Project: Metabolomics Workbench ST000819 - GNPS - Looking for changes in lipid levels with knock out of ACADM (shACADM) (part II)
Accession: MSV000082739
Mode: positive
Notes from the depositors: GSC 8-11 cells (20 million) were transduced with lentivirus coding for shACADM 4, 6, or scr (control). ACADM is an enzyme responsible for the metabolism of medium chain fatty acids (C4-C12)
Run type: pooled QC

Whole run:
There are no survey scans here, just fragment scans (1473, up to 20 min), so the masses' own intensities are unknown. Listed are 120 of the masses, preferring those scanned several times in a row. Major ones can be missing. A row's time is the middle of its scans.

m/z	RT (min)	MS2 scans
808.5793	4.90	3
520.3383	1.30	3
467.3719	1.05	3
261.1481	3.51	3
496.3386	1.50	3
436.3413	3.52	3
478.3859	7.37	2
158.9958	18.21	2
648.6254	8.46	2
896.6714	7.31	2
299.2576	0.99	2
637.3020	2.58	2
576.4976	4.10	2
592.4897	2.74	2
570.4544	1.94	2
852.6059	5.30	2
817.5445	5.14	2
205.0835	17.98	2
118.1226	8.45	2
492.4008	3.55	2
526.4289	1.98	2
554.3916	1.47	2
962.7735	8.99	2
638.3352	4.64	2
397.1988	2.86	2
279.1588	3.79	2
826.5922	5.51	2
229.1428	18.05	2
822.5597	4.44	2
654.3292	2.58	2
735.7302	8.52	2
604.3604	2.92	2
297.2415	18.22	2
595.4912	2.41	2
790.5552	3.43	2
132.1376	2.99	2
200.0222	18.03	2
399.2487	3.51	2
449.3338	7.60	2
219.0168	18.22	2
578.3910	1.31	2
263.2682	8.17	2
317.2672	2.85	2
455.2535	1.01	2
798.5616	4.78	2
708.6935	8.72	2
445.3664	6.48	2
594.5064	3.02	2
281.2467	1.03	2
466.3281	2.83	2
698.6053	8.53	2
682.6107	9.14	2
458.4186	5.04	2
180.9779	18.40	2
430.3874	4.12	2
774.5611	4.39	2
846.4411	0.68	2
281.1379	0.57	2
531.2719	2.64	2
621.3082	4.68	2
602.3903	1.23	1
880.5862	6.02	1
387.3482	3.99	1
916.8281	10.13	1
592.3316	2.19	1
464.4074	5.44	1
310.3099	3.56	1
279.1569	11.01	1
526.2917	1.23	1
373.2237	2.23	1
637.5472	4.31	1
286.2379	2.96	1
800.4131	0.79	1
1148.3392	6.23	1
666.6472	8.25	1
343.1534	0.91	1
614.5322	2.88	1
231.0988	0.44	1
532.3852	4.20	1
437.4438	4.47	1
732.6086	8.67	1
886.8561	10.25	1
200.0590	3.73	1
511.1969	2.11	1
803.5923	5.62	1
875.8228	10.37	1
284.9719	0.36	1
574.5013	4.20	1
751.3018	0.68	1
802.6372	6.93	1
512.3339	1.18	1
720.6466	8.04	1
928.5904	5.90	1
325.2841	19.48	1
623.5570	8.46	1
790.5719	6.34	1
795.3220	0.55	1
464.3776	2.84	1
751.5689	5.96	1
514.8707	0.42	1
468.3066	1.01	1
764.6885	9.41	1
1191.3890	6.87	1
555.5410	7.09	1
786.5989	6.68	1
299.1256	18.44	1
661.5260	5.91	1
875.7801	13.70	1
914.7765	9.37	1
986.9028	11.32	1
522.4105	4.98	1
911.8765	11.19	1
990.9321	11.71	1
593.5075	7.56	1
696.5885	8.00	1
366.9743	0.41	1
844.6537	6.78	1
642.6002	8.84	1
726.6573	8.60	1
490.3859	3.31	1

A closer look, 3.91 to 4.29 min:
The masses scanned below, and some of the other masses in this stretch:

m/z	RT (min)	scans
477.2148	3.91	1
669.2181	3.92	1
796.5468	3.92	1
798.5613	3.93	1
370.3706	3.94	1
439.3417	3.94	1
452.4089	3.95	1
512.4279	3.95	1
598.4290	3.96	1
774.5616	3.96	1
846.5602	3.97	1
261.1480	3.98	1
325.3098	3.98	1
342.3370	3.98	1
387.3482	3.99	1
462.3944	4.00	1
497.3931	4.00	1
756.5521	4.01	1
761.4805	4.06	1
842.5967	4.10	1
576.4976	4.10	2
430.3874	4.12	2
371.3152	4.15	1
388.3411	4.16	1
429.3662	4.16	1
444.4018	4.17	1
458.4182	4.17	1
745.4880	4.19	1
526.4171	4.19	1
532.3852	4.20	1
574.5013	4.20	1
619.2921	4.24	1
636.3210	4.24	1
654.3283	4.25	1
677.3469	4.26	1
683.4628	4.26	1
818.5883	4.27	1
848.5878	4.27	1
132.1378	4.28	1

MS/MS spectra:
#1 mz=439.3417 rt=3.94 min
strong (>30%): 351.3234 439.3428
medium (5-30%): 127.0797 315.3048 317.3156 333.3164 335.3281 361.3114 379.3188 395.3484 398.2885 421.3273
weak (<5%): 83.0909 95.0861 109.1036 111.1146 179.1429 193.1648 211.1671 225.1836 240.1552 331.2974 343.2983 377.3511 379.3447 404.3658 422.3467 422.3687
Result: By mass alone: 95.0861 C7H11+.

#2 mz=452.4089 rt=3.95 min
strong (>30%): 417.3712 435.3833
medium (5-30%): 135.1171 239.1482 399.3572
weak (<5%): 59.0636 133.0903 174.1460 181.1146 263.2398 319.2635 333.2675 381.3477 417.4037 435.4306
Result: Formula candidates: C28H54NO3+, score 0.89. Assuming C28H54NO3+: fragment formulas: 435.3833 C28H51O3+, 417.3712 C28H49O2+, 135.1171 C10H15+. Precursor loses NH3 to 435.3833.

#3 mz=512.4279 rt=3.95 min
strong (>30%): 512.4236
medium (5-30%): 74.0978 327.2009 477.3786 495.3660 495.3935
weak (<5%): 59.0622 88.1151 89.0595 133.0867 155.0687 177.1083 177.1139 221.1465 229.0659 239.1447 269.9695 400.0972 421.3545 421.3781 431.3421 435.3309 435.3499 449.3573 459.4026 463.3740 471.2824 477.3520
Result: By mass alone: 133.0867 C6H13O3+, 89.0595 C4H9O2+.

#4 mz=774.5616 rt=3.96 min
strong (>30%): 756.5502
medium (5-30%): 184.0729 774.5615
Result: Probably PC 34:2;O, C42H80NO9P, as [M+H]+.
Annotated peaks:
- 774.5615 = precursor
- 756.5502 = C42H79NO8P+ loss of H2O
- 184.0729 = C5H15NO4P+

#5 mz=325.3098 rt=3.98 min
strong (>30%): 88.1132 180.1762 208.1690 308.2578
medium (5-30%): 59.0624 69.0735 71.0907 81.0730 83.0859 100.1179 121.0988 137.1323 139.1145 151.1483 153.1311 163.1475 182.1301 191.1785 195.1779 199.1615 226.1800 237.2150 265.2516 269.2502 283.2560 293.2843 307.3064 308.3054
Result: Precursor loses CH4O to 293.2843, C4H8 to 269.2502. By mass alone: 151.1483 C11H19+, 137.1323 C10H17+, 88.1132 C5H14N+, 83.0859 C6H11+.

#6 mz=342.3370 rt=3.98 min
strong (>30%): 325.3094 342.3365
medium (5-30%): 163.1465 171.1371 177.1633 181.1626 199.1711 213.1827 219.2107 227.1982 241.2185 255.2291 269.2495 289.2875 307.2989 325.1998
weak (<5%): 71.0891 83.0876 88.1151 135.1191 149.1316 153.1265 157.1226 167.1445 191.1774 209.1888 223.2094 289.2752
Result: Composition C21H44NO2+; not identified further. A better scan would help confirm this.
Annotated peaks:
- 342.3365 = precursor
- 325.3094 = C21H41O2+ loss of NH3
- 307.2989 = C21H39O+ loss of H2O + NH3
- 289.2875 = C21H37+ loss of 2 H2O + NH3
- 269.2495 = C17H33O2+ loss of C4H11N
- 177.1633 = C13H21+
- 171.1371 = C10H19O2+
- 149.1316 = C11H17+
Chance of each structure for C21H40O2 [M+NH4]+:
- 10-[(1R,2S)-2-octylcyclopropyl]decanoic acid, CCCCCCCCC1CC1CCCCCCCCCC(=O)O: 9%
- other: 91%

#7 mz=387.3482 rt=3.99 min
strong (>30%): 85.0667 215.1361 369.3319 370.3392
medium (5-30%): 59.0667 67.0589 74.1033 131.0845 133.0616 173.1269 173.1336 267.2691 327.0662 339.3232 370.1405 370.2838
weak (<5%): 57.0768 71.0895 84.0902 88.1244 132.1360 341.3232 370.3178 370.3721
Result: Tentative composition C23H47O4+. A better scan would help confirm this.

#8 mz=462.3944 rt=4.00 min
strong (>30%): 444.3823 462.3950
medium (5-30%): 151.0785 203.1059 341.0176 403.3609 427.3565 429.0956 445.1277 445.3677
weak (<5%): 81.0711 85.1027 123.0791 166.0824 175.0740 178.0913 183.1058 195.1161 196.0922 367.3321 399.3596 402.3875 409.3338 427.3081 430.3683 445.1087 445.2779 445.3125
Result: Tentative composition C29H52NO3+. A better scan would help confirm this.
Annotated peaks:
- 462.3950 = precursor
- 445.3677 = C29H49O3+ loss of NH3
- 444.3823 = C29H50NO2+ loss of H2O
- 427.3565 = C29H47O2+ loss of H2O + NH3
- 399.3596 = C28H47O+ loss of CH5NO2
- 203.1059 = C13H15O2+

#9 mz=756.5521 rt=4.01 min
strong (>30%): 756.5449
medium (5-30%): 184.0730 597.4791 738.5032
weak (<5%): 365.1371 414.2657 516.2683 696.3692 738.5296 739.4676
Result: [M+H]+ of PC 34:3, C42H78NO8P (rule-based lipid annotation).
Annotated peaks:
- 414.2657 = C25H36NO4+
- 184.0730 = C5H15NO4P+

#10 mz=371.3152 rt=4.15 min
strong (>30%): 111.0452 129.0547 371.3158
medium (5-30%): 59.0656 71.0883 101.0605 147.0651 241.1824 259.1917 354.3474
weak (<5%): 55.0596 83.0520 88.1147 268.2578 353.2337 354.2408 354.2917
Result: [M+H]+ of C22H42O4; best candidate, uncertain: Di(2-ethylhexyl) adipate, CCCCC(CC)COC(=O)CCCCC(=O)OCC(CC)CCCC.
Annotated peaks:
- 371.3158 = precursor
- 259.1917 = C14H27O4+
- 147.0651 = C6H11O4+
- 129.0547 = C6H9O3+
- 111.0452 = C6H7O2+
- 101.0605 = C5H9O2+
Chance of each structure for C22H42O4 [M+H]+:
- Di(2-ethylhexyl) adipate, CCCCC(CC)COC(=O)CCCCC(=O)OCC(CC)CCCC: 57%
- Dioctyl adipate, CCCCCCCCOC(=O)CCCCC(=O)OCCCCCCCC: 12%
- bis(6-methylheptyl) hexanedioate, CC(C)CCCCCOC(=O)CCCCC(=O)OCCCCCC(C)C: 4%
- other: 27%

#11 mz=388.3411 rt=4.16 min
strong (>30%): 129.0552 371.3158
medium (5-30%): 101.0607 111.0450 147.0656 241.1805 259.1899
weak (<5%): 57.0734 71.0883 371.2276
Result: Composition C22H46NO4+; not identified further. Likely class: Fatty Acyls.
Annotated peaks:
- 371.3158 = C22H43O4+ loss of NH3
- 259.1899 = C14H27O4+
- 147.0656 = C6H11O4+
- 129.0552 = C6H9O3+
- 111.0450 = C6H7O2+
- 101.0607 = C5H9O2+

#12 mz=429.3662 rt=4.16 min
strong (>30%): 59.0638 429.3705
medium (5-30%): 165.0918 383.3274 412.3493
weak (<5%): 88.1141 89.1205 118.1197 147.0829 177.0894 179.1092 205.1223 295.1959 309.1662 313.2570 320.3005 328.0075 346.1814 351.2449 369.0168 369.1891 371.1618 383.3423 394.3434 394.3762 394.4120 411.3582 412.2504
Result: Composition C24H49N2O4+; not identified further. This ion alone may not settle the call.

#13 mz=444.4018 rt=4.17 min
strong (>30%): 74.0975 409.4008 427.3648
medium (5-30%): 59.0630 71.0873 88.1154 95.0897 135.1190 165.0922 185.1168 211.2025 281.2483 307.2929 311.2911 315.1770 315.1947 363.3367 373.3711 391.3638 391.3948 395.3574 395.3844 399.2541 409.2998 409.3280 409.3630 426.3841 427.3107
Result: Tentative composition C26H54NO4+.

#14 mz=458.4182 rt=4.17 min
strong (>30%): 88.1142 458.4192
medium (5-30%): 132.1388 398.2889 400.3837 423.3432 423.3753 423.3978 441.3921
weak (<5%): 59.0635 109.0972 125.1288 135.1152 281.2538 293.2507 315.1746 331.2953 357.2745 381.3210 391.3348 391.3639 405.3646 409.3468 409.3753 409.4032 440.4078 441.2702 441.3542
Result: Precursor loses NH3 to 441.3921. By mass alone: 132.1388 C7H18NO+.

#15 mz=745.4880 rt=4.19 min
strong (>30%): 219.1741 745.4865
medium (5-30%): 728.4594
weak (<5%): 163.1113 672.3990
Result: [M+NH4]+ of C44H61N3O6; best candidate, uncertain: CC(C)(C)c1cc(Cn2c(=O)n(Cc3cc(C(C)(C)C)c(O)c(C(C)(C)C)c3)c(=O)n(Cc3cc(C(C)(C)C)c(O)c(C(C)(C)C)c3)c2=O)ccc1O.
Annotated peaks:
- 745.4865 = precursor
- 728.4594 = C44H62N3O6+ loss of NH3
- 219.1741 = C15H23O+
- 163.1113 = C11H15O+
Chance of each structure for C44H61N3O6 [M+NH4]+:
- CC(C)(C)c1cc(Cn2c(=O)n(Cc3cc(C(C)(C)C)c(O)c(C(C)(C)C)c3)c(=O)n(Cc3cc(C(C)(C)C)c(O)c(C(C)(C)C)c3)c2=O)ccc1O: 67%
- other: 33%

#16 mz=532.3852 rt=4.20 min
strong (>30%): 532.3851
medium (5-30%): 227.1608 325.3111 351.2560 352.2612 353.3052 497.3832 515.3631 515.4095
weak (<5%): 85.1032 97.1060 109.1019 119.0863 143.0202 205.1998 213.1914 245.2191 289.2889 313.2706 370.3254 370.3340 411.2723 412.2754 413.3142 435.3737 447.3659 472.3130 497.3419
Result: Precursor loses NH3 to 515.3631, C6H10O5 to 370.3340. By mass alone: 119.0863 C9H11+, 109.1019 C8H13+.

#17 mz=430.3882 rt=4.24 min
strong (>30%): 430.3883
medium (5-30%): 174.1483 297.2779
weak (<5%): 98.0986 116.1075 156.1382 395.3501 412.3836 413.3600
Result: Composition C25H52NO4+; not identified further. Likely class: Fatty Acyls.
Annotated peaks:
- 430.3883 = precursor
- 413.3600 = C25H49O4+ loss of NH3
- 297.2779 = C19H37O2+
- 174.1483 = C9H20NO2+
- 156.1382 = C9H18NO+

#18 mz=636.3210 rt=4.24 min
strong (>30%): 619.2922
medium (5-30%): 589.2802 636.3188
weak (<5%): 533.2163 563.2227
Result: Formula candidates: C35H46N3O8+, score 0.12.

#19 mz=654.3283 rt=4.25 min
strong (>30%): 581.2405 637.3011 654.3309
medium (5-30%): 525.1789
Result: [M+NH4]+ of C33H50O8P2; best candidate, uncertain: CC(C)(C)c1ccc(OP2(=O)OCC3(CO2)COP(=O)(Oc2ccc(C(C)(C)C)cc2C(C)(C)C)OC3)c(C(C)(C)C)c1. A better scan would help confirm this.
Annotated peaks:
- 654.3309 = precursor
- 637.3011 = C33H51O8P2+ loss of NH3
- 581.2405 = C29H43O8P2+ loss of C4H11N
- 525.1789 = C25H35O8P2+
Chance of each structure for C33H50O8P2 [M+NH4]+:
- CC(C)(C)c1ccc(OP2(=O)OCC3(CO2)COP(=O)(Oc2ccc(C(C)(C)C)cc2C(C)(C)C)OC3)c(C(C)(C)C)c1: 54%
- other: 46%

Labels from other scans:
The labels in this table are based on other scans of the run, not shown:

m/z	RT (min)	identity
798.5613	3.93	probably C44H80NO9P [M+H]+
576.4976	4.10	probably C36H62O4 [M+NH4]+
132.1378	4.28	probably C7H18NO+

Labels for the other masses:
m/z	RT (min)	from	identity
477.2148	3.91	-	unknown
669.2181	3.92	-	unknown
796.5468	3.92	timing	probably [M+Na]+ of the molecule that gives 774.5616 (likely PC 34:2;O)
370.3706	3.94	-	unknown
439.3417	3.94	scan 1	unknown
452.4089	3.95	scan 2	unknown
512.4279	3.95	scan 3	unknown
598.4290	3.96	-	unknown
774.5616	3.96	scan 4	likely PC 34:2;O, C42H80NO9P [M+H]+
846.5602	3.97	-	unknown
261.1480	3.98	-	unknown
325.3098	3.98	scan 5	unknown
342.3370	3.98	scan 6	probably C21H44NO2+
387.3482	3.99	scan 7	tentatively C23H47O4+
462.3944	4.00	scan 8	tentatively C29H52NO3+
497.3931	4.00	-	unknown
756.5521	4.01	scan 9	PC 34:3, C42H78NO8P [M+H]+
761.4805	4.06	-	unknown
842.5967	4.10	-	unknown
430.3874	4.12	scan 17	C25H52NO4+
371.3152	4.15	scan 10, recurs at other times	tentatively Di(2-ethylhexyl) adipate, C22H42O4 [M+H]+, usually a lab contaminant (perhaps background, or a peak's tail)
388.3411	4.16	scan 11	C22H46NO4+
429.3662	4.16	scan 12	probably C24H49N2O4+
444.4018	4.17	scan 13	tentatively C26H54NO4+
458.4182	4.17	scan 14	unknown
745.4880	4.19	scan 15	tentatively CC(C)(C)c1cc(Cn2c(=O)n(Cc3cc(C(C)(C)C)c(O)c(C(C)(C)C)c3)c(=O)n(Cc3cc(C(C)(C)C)c(O)c(C(C)(C)C)c3)c2=O)ccc1O, C44H61N3O6 [M+NH4]+, usually a lab contaminant
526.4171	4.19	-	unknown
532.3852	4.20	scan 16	unknown
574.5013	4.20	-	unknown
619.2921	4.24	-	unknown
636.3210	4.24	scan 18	unknown
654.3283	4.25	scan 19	tentatively CC(C)(C)c1ccc(OP2(=O)OCC3(CO2)COP(=O)(Oc2ccc(C(C)(C)C)cc2C(C)(C)C)OC3)c(C(C)(C)C)c1, C33H50O8P2 [M+NH4]+, usually a lab contaminant
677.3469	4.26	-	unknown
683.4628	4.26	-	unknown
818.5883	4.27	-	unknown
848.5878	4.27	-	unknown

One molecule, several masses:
- At 3.96 min, 2 masses probably come from one molecule, likely PC 34:2;O (C42H80NO9P): 774.5616 [M+H]+ and 796.5468 [M+Na]+.